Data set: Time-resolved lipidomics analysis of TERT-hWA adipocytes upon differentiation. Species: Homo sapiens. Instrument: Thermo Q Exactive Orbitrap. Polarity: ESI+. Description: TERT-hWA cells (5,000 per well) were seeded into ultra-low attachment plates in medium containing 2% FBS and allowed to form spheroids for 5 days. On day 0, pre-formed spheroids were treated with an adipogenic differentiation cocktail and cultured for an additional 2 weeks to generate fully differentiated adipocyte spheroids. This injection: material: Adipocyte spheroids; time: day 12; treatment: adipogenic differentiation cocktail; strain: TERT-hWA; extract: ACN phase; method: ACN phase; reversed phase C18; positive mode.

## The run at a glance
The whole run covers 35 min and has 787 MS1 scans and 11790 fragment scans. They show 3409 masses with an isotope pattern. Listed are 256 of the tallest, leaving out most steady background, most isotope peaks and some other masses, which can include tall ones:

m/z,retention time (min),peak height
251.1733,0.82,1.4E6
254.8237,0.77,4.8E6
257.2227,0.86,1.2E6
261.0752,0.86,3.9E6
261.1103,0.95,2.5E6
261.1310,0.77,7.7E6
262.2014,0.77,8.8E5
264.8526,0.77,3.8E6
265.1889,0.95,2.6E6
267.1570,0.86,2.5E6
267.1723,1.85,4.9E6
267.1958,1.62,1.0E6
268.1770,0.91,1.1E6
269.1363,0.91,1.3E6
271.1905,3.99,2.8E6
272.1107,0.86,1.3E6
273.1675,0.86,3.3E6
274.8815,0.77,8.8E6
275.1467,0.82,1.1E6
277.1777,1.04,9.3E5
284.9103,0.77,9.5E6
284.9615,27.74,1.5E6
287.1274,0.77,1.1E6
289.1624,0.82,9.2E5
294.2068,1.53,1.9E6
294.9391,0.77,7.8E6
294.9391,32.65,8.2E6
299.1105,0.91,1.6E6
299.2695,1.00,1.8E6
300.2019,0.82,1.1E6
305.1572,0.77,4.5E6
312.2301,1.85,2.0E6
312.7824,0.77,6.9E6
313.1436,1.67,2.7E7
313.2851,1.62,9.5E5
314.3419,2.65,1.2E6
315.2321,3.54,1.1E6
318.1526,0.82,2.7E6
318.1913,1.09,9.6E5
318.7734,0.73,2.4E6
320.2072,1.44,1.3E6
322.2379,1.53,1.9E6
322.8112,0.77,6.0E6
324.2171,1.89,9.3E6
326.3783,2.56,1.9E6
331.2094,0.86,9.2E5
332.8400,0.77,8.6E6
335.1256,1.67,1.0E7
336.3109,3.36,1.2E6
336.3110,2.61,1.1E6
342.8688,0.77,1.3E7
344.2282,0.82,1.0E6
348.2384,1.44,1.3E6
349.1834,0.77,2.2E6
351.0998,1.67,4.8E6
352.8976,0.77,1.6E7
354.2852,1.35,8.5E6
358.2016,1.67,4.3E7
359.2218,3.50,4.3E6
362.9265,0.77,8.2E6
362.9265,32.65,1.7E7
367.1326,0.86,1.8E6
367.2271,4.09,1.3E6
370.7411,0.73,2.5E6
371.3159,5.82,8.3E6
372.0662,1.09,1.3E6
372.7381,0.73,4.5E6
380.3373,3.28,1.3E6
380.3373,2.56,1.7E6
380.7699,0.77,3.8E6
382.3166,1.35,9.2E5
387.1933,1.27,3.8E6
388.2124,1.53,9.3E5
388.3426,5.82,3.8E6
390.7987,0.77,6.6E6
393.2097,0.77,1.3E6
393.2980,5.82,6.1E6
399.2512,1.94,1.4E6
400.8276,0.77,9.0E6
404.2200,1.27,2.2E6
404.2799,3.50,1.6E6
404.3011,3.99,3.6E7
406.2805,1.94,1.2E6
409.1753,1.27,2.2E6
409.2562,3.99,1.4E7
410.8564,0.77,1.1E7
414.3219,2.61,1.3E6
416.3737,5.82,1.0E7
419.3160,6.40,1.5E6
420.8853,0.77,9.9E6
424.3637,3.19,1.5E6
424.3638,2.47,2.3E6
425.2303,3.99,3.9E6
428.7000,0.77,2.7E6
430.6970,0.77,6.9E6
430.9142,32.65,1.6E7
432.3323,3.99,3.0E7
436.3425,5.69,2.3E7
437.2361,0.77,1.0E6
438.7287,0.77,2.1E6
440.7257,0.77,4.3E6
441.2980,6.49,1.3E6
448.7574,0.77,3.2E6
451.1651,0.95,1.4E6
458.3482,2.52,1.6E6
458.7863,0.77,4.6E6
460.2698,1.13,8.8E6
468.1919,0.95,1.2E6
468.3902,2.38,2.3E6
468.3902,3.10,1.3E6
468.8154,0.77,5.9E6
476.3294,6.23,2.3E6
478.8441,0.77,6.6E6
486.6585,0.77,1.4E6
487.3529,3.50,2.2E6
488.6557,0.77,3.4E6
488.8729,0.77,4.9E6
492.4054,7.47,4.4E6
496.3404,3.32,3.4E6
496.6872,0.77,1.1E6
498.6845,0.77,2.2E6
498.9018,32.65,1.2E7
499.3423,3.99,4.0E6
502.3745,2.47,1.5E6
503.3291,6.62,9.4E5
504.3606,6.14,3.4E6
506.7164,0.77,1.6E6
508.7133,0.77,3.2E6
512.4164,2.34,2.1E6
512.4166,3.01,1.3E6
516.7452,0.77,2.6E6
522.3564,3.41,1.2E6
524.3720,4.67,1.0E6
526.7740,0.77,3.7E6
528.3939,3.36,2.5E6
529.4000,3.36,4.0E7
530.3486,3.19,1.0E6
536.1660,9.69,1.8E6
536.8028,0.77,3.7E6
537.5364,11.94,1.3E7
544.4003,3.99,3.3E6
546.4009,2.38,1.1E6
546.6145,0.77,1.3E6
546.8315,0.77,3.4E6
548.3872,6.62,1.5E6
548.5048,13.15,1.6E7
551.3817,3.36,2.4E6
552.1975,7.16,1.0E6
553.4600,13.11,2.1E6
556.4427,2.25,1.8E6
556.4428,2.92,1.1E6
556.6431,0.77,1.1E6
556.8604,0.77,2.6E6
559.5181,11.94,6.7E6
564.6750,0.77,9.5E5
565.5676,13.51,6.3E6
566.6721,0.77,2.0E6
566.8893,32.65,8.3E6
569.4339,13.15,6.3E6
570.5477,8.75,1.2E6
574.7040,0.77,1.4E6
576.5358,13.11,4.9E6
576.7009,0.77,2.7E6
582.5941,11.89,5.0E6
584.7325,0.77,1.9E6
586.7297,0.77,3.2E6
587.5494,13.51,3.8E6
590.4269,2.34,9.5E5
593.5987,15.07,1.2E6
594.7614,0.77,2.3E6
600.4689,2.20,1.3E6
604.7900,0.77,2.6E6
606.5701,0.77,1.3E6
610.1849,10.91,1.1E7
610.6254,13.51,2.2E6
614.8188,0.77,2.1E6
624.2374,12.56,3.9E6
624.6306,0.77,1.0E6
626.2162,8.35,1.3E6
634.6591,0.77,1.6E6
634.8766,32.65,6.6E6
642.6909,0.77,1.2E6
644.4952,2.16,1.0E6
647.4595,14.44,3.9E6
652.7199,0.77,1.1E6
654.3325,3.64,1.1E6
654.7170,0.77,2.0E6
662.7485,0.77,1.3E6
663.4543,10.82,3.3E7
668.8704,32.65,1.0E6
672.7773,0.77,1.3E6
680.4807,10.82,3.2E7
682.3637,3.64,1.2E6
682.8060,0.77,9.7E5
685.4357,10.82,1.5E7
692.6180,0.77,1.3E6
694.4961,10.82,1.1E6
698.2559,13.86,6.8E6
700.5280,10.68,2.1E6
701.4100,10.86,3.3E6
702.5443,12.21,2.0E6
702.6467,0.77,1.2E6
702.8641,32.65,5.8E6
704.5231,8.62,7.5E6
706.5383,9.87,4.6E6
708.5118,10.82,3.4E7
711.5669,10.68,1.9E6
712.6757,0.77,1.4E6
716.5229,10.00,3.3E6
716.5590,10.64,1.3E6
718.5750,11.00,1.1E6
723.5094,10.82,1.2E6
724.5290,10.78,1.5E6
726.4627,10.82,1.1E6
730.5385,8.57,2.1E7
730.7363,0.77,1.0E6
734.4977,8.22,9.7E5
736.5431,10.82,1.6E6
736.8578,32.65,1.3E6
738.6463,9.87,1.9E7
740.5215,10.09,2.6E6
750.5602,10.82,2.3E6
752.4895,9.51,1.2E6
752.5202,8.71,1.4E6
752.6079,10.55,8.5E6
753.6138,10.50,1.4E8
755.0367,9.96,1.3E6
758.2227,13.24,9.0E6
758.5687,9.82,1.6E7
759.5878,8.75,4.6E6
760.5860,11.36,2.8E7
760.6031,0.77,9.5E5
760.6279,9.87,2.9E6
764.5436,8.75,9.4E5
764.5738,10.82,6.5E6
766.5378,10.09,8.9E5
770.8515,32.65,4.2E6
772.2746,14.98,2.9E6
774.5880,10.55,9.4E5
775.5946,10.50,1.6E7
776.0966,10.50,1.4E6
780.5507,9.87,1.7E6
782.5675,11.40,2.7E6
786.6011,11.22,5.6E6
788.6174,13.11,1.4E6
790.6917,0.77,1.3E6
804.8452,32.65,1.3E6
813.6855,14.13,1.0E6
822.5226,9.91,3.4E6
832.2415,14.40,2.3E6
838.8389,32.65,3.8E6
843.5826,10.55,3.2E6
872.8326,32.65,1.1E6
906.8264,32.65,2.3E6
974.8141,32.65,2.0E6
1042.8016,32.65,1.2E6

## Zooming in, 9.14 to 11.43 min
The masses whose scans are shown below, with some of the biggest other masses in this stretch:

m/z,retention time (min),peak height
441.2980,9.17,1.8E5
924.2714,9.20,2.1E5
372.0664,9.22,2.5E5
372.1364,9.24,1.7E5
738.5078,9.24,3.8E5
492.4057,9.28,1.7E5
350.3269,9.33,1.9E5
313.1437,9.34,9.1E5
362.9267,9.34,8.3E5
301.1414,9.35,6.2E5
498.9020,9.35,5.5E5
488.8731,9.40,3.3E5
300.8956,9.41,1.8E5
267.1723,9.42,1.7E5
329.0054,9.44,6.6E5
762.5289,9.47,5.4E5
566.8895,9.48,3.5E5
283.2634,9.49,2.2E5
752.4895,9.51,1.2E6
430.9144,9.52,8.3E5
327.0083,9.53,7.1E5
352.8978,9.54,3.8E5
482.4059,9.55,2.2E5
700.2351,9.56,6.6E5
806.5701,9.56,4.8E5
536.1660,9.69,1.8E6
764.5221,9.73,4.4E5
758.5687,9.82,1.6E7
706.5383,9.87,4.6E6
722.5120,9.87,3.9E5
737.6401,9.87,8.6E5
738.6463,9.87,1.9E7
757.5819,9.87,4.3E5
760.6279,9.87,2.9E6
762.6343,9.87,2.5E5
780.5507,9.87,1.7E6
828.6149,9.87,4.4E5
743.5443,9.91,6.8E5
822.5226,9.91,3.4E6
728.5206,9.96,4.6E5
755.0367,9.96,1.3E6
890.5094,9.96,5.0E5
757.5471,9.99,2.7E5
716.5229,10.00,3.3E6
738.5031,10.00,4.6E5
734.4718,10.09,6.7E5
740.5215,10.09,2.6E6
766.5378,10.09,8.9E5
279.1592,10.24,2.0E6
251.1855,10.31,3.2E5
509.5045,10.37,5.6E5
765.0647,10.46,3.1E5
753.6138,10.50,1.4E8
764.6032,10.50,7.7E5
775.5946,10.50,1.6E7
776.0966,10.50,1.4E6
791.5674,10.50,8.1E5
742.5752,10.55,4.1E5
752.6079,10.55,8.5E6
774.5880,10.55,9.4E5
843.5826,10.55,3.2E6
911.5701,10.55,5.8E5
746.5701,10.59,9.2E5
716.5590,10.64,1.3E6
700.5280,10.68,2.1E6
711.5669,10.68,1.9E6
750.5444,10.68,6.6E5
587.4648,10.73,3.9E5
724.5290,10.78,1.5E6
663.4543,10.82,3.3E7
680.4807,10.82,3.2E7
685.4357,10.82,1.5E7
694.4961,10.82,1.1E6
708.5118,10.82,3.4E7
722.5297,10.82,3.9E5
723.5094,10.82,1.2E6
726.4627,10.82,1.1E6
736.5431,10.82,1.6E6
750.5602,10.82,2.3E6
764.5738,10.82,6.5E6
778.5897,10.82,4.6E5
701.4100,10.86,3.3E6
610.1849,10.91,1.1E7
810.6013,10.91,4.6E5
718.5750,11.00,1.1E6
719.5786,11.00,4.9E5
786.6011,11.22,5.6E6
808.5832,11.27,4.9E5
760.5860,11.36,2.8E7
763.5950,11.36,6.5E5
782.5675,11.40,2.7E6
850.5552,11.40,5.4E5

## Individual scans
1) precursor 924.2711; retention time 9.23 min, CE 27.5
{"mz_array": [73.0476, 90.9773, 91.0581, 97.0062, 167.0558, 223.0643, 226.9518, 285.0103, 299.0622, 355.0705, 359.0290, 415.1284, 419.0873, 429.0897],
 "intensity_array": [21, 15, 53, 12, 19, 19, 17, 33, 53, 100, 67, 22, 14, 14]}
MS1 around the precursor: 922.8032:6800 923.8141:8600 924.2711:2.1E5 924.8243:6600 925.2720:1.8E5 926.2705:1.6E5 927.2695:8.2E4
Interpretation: Reads as siloxane background ion.

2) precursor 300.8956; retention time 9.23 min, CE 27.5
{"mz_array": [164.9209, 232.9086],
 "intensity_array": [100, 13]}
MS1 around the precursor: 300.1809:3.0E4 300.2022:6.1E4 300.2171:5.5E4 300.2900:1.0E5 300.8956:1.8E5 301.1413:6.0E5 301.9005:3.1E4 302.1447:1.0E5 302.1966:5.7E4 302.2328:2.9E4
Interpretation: Reads as inorganic or metal-containing ion. The spectrum may be mixed.

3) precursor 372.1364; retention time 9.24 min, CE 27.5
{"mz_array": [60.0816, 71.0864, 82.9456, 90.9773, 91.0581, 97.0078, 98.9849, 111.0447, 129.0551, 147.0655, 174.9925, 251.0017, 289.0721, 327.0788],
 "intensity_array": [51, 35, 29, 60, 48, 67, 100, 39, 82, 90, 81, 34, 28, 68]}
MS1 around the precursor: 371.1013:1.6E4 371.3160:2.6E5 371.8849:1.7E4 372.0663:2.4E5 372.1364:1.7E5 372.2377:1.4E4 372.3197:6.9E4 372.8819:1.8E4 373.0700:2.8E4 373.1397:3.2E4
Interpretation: Mass differences fit C2H7N to 327.0788. Small ions: 147.0655 C6H11O4+, 129.0551 C6H9O3+, 111.0447 C6H7O2+. Tentative formulas, best first: C20H23NO4P+ 0.30. The spectrum may be mixed.

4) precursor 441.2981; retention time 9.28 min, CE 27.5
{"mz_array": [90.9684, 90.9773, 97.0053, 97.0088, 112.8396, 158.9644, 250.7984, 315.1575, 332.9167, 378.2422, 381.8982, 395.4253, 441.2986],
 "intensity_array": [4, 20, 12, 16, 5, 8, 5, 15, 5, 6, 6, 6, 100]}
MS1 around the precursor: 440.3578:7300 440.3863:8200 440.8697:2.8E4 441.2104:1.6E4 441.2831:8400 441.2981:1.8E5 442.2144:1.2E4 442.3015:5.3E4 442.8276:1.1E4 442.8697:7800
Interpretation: Composition C26H42NaO4+; not identified further. This scan alone may not settle the call.

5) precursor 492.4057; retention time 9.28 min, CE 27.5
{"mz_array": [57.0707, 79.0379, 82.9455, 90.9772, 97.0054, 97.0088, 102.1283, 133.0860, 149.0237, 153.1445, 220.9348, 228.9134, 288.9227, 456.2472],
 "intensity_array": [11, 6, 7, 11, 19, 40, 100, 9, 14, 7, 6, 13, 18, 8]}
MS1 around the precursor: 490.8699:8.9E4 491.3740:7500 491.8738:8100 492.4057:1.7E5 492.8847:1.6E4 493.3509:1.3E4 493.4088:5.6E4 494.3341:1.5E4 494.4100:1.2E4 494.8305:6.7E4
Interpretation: Ion formula probably C30H54NO4+.
Peaks:
  57.0707 = C4H9+
  149.0237 = C8H5O3+

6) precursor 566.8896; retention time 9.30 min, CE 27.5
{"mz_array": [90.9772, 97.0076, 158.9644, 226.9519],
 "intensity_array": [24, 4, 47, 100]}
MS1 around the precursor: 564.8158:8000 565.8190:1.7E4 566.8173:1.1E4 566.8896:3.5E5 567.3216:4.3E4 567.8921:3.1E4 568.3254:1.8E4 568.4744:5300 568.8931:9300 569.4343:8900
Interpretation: Reads as salt cluster ion.

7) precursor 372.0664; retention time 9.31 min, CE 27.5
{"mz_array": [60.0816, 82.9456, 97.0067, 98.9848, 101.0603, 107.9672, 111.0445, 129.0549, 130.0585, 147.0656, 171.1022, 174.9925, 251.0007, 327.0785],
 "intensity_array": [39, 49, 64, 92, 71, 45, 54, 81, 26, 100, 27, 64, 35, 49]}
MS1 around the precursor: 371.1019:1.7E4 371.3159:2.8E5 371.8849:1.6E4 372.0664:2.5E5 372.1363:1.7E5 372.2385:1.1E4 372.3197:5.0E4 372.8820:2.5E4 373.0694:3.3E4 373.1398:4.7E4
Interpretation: Small ions: 171.1022 C9H15O3+, 147.0656 C6H11O4+, 129.0549 C6H9O3+, 111.0445 C6H7O2+, 101.0603 C5H9O2+. The spectrum may be mixed.

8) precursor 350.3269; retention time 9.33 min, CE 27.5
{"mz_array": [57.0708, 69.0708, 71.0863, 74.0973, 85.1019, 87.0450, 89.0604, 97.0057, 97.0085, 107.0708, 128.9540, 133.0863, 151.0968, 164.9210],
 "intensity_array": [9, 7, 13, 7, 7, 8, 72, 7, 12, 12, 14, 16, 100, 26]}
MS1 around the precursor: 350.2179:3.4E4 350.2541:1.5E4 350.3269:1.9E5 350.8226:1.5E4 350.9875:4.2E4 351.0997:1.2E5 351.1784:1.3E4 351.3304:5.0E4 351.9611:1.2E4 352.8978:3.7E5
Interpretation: C19H44NO4+; most likely C19H40O4 as [M+NH4]+. No structure assigned. Class: Organooxygen compounds.
Peaks:
  57.0708 = C4H9+
  69.0708 = C5H9+
  71.0863 = C5H11+
  85.1019 = C6H13+
  87.0450 = C4H7O2+
  107.0708 = C4H11O3+
  151.0968 = C6H15O4+
Candidates for C19H40O4 [M+NH4]+, with the chance of each:
  2-[2-(2-tridecoxyethoxy)ethoxy]ethanol, CCCCCCCCCCCCCOCCOCCOCCO 0.49
  2-[2-(2-tridecan-2-yloxyethoxy)ethoxy]ethanol, CCCCCCCCCCCC(C)OCCOCCOCCO 0.05
  something else 0.46

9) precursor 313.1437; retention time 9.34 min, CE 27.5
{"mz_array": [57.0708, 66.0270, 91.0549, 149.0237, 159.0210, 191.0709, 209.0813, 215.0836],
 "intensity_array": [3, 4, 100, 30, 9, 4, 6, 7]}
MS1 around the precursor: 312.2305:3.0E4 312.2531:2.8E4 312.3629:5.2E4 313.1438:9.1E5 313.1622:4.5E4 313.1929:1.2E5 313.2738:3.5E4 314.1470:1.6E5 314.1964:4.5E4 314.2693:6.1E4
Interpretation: Likely Benzyl butyl phthalate, CCCCOC(=O)c1ccccc1C(=O)OCc1ccccc1 or a close isomer (C19H20O4, [M+H]+). Class: Benzene and substituted derivatives.
Peaks:
  91.0549 = C7H7+
  149.0237 = C8H5O3+
  191.0709 = C11H11O3+
  209.0813 = C11H13O4+

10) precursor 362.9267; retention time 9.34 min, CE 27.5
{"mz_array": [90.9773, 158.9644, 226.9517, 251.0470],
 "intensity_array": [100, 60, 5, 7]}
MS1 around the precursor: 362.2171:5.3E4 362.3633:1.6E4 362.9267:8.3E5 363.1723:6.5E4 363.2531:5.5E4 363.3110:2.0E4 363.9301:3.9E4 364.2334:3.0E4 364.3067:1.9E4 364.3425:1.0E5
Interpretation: Reads as salt cluster ion.

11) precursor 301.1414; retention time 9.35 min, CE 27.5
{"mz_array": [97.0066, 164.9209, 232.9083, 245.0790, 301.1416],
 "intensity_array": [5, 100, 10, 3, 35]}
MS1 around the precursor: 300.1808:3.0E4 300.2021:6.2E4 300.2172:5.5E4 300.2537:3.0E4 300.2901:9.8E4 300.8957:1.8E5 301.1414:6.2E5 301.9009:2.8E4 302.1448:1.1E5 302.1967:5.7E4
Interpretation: Composition C16H22NaO4+; not identified further. This ion alone may not settle the call. Much of the strong signal is not assigned to this ion.

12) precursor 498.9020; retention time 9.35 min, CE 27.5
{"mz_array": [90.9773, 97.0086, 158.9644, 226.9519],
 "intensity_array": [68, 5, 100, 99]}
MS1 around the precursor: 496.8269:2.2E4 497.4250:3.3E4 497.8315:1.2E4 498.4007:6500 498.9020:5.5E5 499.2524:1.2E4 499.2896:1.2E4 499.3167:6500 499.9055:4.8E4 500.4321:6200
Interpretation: Reads as salt cluster ion.

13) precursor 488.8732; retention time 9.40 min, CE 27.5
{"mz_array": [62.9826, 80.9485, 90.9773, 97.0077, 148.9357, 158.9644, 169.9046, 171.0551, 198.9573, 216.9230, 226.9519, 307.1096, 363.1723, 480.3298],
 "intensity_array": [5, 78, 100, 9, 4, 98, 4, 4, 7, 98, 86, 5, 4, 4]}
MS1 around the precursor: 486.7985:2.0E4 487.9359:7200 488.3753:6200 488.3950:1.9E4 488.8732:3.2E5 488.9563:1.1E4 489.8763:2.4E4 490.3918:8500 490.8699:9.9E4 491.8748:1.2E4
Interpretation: Reads as inorganic or metal-containing ion.

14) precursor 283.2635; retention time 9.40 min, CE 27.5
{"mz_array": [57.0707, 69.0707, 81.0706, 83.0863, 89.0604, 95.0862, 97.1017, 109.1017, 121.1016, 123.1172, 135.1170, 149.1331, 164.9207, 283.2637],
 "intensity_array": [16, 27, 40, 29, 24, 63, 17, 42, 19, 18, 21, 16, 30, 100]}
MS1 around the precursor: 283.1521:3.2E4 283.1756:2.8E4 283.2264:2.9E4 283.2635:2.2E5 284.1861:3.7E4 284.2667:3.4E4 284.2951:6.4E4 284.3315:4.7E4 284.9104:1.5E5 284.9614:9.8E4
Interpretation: C18H35O2+; most likely C18H34O2 as [M+H]+. No structure assigned.
Peaks:
  57.0707 = C4H9+
  69.0707 = C5H9+
  81.0706 = C6H9+
  83.0863 = C6H11+
  95.0862 = C7H11+
  97.1017 = C7H13+
  109.1017 = C8H13+
  121.1016 = C9H13+
  123.1172 = C9H15+
  135.1170 = C10H15+
  149.1331 = C11H17+
  283.2637 = C18H35O2+ precursor

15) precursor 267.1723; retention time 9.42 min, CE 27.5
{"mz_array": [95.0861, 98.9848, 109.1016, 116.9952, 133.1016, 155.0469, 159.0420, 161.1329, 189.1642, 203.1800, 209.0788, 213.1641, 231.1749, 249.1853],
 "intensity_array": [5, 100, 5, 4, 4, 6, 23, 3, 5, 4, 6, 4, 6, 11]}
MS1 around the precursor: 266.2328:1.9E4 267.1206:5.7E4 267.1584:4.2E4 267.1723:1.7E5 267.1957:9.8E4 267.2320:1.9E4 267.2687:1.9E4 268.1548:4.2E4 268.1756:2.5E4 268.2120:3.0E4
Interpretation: Likely Tributyl phosphate, CCCCOP(=O)(OCCCC)OCCCC or a close isomer (C12H27O4P, [M+H]+). Class: Organic phosphoric acids and derivatives. The spectrum may be mixed.
Peaks:
  95.0861 = C7H11+
  98.9848 = H4O4P+
  109.1016 = C8H13+
  133.1016 = C10H13+
  155.0469 = C4H12O4P+
Candidates for C12H27O4P [M+H]+, with the chance of each:
  Tributyl phosphate, CCCCOP(=O)(OCCCC)OCCCC 0.38
  Triisobutyl phosphate, CC(C)COP(=O)(OCC(C)C)OCC(C)C 0.04
  something else 0.58

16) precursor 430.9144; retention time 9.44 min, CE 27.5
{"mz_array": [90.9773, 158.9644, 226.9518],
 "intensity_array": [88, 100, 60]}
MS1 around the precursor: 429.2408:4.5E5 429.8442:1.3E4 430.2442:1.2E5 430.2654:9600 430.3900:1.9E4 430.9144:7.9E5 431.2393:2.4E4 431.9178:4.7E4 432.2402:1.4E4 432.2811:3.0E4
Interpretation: Reads as salt cluster ion.

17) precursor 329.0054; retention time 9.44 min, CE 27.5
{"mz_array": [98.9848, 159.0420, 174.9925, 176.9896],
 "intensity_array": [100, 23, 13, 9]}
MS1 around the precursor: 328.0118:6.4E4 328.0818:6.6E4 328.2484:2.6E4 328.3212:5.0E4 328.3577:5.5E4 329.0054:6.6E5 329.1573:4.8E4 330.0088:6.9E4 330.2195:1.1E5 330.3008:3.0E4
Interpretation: Ion formula probably C9H19Cl3O4P+. The selected precursor is its M+2 isotope peak.

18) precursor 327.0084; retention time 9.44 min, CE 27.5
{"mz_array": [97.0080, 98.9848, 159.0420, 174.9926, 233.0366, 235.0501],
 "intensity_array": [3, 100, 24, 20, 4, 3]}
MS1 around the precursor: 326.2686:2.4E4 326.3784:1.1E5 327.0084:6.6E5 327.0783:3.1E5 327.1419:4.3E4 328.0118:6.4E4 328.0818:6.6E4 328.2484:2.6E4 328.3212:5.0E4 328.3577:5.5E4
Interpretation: Ion formula probably C9H19Cl3O4P+.

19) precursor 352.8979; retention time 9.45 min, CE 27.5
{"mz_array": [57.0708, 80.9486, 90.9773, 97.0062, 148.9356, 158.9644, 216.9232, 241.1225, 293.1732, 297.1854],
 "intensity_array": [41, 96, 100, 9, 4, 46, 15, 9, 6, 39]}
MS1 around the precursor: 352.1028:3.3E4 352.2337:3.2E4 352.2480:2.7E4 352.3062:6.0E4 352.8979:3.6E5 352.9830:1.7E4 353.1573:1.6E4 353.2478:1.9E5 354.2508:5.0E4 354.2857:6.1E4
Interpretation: Reads as inorganic or metal-containing ion.

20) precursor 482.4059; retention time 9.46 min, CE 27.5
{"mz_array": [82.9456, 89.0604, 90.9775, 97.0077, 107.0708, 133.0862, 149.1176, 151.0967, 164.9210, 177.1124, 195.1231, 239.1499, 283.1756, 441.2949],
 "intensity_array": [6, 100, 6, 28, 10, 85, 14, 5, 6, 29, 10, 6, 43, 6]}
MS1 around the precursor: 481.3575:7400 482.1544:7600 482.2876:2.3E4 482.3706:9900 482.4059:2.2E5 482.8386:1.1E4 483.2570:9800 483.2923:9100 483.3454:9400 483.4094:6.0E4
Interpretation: C25H56NO7+; most likely C25H52O7 as [M+NH4]+. No structure assigned. Class: Organooxygen compounds.
Peaks:
  107.0708 = C4H11O3+
  149.1176 = C7H17O3+
  151.0967 = C6H15O4+
  195.1231 = C8H19O5+
  239.1499 = C10H23O6+
  283.1756 = C12H27O7+
Candidates for C25H52O7 [M+NH4]+, with the chance of each:
  CCCCCCCCCCCCCOCCOCCOCCOCCOCCOCCO 0.27
  CCCCCCCCCCCC(C)OCCOCCOCCOCCOCCOCCO (in silico) 0.08
  something else 0.65

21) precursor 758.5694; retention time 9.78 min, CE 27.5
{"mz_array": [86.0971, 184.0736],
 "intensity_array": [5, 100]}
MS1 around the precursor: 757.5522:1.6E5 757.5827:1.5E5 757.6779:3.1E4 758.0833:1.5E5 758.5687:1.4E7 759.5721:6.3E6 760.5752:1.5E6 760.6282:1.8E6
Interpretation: [M+H]+ of PC 34:2, C42H80NO8P.
Peaks:
  86.0971 = C5H12N+
  184.0736 = C5H15NO4P+

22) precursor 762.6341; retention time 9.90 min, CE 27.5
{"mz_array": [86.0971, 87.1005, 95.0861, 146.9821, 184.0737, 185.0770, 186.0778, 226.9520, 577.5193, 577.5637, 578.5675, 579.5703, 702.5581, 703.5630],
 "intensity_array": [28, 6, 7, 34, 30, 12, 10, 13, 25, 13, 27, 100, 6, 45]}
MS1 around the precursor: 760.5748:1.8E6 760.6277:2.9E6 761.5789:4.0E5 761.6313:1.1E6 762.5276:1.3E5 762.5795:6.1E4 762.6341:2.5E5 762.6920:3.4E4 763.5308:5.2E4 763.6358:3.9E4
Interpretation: Small ions: 95.0861 C7H11+, 86.0971 C5H12N+.

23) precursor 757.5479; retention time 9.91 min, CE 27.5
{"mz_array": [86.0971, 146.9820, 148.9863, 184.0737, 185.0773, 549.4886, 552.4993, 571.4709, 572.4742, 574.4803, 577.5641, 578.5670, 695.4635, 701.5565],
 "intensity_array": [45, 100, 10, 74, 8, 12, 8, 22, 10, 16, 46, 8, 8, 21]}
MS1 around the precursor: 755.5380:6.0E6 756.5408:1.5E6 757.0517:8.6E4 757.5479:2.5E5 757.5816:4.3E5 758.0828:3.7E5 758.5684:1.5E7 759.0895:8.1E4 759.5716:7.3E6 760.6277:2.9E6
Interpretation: Ion formula probably C41H78N2O8P+. This ion alone may not settle the call. The spectrum may be mixed.

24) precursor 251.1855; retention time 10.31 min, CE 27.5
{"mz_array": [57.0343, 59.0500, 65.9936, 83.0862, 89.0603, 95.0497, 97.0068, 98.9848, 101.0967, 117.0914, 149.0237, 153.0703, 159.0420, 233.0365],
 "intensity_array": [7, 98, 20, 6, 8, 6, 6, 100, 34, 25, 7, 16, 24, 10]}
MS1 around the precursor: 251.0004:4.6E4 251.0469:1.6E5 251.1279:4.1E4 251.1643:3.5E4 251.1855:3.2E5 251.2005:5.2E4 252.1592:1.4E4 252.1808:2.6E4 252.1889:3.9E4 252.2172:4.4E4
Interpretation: C12H27O5+; most likely C12H26O5 as [M+H]+. No structure assigned. The spectrum may be mixed.

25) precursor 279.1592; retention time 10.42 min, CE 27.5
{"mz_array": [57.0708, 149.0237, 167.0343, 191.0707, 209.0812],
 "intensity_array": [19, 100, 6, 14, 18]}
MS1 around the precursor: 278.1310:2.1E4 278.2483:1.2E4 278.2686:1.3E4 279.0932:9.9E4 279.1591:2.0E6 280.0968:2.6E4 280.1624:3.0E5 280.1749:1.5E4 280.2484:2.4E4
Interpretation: C16H23O4+; most likely C16H22O4 as [M+H]+. No structure assigned. Class: Benzene and substituted derivatives.
Peaks:
  57.0708 = C4H9+
  149.0237 = C8H5O3+
  167.0343 = C8H7O4+
  191.0707 = C11H11O3+ loss of C5H12O
  209.0812 = C11H13O4+ loss of C5H10
Candidates for C16H22O4 [M+H]+, with the chance of each:
  2-O-pentan-2-yl 1-O-propyl benzene-1,2-dicarboxylate, CCCOC(=O)c1ccccc1C(=O)OC(C)CCC 0.06
  Dibutyl phthalate, CCCCOC(=O)c1ccccc1C(=O)OCCCC 0.04
  Diisobutyl phthalate, CC(C)COC(=O)c1ccccc1C(=O)OCC(C)C 0.03
  something else 0.87

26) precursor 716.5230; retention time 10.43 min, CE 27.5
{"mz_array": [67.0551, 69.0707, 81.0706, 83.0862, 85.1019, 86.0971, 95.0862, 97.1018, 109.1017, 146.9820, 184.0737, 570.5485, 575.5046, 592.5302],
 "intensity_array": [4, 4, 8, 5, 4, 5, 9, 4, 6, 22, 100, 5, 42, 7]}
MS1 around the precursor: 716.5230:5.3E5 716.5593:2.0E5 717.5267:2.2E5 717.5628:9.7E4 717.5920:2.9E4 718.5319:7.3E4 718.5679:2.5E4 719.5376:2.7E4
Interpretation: Composition C39H75NO8P+; not identified further. Class: Glycerophospholipids.
Peaks:
  81.0706 = C6H9+
  83.0862 = C6H11+
  86.0971 = C5H12N+
  95.0862 = C7H11+
  109.1017 = C8H13+
  184.0737 = C5H15NO4P+
  570.5485 = C35H72NO4+
  575.5046 = C37H67O4+
  592.5302 = C37H70NO4+

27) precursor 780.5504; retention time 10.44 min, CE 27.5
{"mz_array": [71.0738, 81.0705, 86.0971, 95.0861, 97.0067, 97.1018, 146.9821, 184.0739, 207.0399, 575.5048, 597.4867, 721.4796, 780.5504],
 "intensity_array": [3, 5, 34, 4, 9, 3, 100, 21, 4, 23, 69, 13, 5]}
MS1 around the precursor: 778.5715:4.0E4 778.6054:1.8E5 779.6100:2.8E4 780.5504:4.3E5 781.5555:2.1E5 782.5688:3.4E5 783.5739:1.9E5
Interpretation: This mass peaks at the same time as that of scan 21, and together they fit one molecule, C42H80NO8P, as [M+H]+ there and [M+Na]+ here. The ion is then C42H80NNaO8P+.
Peaks:
  81.0705 = C6H9+
  86.0971 = C5H12N+
  146.9821 = C2H5NaO4P+
  207.0399 = C5H13NaO5P+
  575.5048 = C37H67O4+
  721.4796 = C39H71NaO8P+ loss of C3H9N
  780.5504 = C42H80NNaO8P+ precursor

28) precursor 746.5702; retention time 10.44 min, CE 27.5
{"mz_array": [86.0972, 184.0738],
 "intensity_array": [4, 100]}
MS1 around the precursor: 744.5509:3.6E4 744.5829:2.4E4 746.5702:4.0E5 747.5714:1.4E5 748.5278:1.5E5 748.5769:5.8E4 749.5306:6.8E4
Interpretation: C41H81NO8P+; most likely C41H80NO8P as [M+H]+. No structure assigned. Class: Glycerophospholipids.
Peaks:
  86.0972 = C5H12N+
  184.0738 = C5H15NO4P+

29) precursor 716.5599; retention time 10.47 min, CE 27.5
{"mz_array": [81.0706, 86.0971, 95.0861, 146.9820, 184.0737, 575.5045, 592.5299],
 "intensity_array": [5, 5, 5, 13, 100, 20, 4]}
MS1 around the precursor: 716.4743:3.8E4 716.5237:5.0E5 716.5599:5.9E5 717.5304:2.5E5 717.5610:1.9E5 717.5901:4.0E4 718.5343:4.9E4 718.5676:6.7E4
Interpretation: C40H79NO7P+; most likely C40H78NO7P as [M+H]+. No structure assigned. Class: Glycerophospholipids.
Peaks:
  81.0706 = C6H9+
  86.0971 = C5H12N+
  95.0861 = C7H11+
  184.0737 = C5H15NO4P+
  575.5045 = C37H67O4+
  592.5299 = C37H70NO4+

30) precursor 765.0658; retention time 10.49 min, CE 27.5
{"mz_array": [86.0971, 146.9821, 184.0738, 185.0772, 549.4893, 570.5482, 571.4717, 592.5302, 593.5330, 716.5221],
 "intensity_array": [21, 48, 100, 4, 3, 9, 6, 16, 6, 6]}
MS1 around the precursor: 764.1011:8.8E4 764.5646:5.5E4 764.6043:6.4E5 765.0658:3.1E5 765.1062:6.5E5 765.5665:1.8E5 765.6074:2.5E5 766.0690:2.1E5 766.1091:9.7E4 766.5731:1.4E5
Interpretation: Reads as multiply charged ion. This ion alone may not settle the call. The spectrum may be mixed.

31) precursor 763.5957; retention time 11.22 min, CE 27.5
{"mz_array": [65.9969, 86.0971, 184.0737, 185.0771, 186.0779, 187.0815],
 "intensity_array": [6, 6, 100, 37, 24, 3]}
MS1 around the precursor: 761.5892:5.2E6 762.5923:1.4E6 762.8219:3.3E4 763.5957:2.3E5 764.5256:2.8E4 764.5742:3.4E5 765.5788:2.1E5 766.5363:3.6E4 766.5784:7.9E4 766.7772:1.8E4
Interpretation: Ion formula probably C41H84N2O8P+.
Peaks:
  65.9969 = C3NO+
  86.0971 = C5H12N+
  184.0737 = C5H15NO4P+

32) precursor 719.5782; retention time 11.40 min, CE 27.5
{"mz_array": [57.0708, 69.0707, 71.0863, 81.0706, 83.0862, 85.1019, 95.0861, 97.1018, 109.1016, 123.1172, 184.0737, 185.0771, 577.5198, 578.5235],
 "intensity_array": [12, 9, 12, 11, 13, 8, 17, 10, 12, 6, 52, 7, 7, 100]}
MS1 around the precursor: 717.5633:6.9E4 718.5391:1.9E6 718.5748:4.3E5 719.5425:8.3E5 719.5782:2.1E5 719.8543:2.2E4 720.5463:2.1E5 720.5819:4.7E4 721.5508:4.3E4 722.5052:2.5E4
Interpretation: Composition C40H81NO7P+; not identified further. Class: Glycerophospholipids. The selected precursor is its M+1 isotope peak. The spectrum may be mixed.

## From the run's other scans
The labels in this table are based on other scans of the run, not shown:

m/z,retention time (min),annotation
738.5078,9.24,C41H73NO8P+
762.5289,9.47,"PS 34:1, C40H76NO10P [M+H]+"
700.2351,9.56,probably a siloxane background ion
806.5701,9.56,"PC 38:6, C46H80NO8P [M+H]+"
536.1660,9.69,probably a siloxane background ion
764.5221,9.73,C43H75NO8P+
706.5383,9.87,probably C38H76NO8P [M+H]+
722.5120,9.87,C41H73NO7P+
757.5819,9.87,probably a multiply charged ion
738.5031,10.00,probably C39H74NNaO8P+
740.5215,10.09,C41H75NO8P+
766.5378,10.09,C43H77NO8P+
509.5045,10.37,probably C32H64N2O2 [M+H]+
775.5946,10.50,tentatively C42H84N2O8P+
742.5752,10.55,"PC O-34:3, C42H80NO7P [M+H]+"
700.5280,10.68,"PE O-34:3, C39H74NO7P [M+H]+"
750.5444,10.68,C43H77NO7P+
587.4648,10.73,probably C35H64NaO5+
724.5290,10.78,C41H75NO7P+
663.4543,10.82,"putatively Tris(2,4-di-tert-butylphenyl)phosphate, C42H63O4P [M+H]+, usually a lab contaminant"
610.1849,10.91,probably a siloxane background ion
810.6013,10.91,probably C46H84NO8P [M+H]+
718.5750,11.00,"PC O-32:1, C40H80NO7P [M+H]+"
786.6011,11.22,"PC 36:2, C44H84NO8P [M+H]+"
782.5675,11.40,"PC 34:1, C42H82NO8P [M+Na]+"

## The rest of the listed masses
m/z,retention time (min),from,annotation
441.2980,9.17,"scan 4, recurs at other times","probably C26H42NaO4+ (perhaps background, or a peak's tail)"
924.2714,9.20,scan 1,probably a siloxane background ion
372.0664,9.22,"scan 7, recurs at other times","unknown (perhaps background, or a peak's tail)"
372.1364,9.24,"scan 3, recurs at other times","unknown (perhaps background, or a peak's tail)"
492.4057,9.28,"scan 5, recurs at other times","tentatively C30H54NO4+ (perhaps background, or a peak's tail)"
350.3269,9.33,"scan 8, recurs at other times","probably C19H40O4 [M+NH4]+ (perhaps background, or a peak's tail)"
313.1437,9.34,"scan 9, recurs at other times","likely Benzyl butyl phthalate or an isomer, C19H20O4 [M+H]+, usually a lab contaminant (perhaps background, or a peak's tail)"
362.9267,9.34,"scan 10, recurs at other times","probably a salt cluster ion (perhaps background, or a peak's tail)"
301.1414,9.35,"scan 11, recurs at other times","probably C16H22NaO4+ (the spectrum may be mixed) (perhaps background, or a peak's tail)"
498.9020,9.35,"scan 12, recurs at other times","probably a salt cluster ion (perhaps background, or a peak's tail)"
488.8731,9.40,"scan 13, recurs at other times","probably an inorganic or metal-containing ion (perhaps background, or a peak's tail)"
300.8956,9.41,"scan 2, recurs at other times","probably an inorganic or metal-containing ion (perhaps background, or a peak's tail)"
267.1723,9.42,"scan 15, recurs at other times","likely Tributyl phosphate or an isomer, C12H27O4P [M+H]+ (the spectrum may be mixed), usually a lab contaminant (perhaps background, or a peak's tail)"
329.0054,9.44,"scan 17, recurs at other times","perhaps an isotope peak of C9H19Cl3O4P+ (perhaps background, or a peak's tail)"
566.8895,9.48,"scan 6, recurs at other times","probably a salt cluster ion (perhaps background, or a peak's tail)"
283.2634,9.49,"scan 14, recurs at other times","probably C18H34O2 [M+H]+ (perhaps background, or a peak's tail)"
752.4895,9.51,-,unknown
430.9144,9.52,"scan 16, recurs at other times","probably a salt cluster ion (perhaps background, or a peak's tail)"
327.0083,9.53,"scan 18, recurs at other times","tentatively C9H19Cl3O4P+ (perhaps background, or a peak's tail)"
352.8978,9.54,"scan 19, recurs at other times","probably an inorganic or metal-containing ion (perhaps background, or a peak's tail)"
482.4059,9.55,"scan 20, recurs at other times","probably C25H52O7 [M+NH4]+ (perhaps background, or a peak's tail)"
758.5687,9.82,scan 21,"PC 34:2, C42H80NO8P [M+H]+"
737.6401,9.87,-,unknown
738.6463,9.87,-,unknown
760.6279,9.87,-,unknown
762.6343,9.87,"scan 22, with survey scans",probably an isotope peak of 760.6279
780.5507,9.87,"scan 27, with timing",probably [M+Na]+ of the molecule that gives 758.5687 (PC 34:2)
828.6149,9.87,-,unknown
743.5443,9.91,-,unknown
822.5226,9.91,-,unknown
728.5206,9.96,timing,probably [M+Na]+ of the molecule that gives 706.5383 (C38H76NO8P)
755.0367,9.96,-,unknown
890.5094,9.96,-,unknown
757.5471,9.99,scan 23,tentatively C41H78N2O8P+ (the spectrum may be mixed)
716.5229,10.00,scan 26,C39H75NO8P+
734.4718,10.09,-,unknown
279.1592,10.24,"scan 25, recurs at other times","probably C16H22O4 [M+H]+ (perhaps background, or a peak's tail)"
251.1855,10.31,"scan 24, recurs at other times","probably C12H26O5 [M+H]+ (the spectrum may be mixed) (perhaps background, or a peak's tail)"
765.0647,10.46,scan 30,probably a multiply charged ion
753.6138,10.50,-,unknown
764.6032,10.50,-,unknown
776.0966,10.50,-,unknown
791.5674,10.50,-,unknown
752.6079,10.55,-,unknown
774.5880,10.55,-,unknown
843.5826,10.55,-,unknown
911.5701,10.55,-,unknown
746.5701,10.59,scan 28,probably C41H80NO8P [M+H]+
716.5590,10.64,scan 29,probably C40H78NO7P [M+H]+
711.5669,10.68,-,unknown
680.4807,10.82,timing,"probably [M+NH4]+ of the molecule that gives 663.4543 (putatively Tris(2,4-di-tert-butylphenyl)phosphate), usually a lab contaminant"
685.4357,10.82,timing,"probably [M+Na]+ of the molecule that gives 663.4543 (putatively Tris(2,4-di-tert-butylphenyl)phosphate), usually a lab contaminant"
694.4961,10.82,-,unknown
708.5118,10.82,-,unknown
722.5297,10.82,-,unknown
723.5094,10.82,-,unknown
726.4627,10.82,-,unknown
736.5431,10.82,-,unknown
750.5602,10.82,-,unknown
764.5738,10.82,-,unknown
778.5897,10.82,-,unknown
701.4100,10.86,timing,"probably [M+K]+ of the molecule that gives 663.4543 (putatively Tris(2,4-di-tert-butylphenyl)phosphate), usually a lab contaminant"
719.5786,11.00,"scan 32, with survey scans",probably an isotope peak of 718.5750
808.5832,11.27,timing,probably [M+Na]+ of the molecule that gives 786.6011 (PC 36:2)
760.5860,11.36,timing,probably [M+H]+ of the molecule that gives 782.5675 (PC 34:1)
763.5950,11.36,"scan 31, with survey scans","probably an isotope peak of 760.5860, and not the ion that its scan alone suggests"
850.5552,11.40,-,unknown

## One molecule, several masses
- At 9.82 min, 2 masses probably come from one molecule, PC 34:2 (C42H80NO8P): 758.5687 [M+H]+ and 780.5507 [M+Na]+.
- At 9.87 min, 2 masses probably come from one molecule, C38H76NO8P: 706.5383 [M+H]+ and 728.5206 [M+Na]+.
- At 10.82 min, 4 masses probably come from one molecule, putatively Tris(2,4-di-tert-butylphenyl)phosphate (C42H63O4P), usually a lab contaminant: 663.4543 [M+H]+, 685.4357 [M+Na]+, 680.4807 [M+NH4]+ and 701.4100 [M+K]+.
- At 11.22 min, 2 masses probably come from one molecule, PC 36:2 (C44H84NO8P): 786.6011 [M+H]+ and 808.5832 [M+Na]+.
- At 11.40 min, 2 masses probably come from one molecule, PC 34:1 (C42H82NO8P): 782.5675 [M+Na]+ and 760.5860 [M+H]+.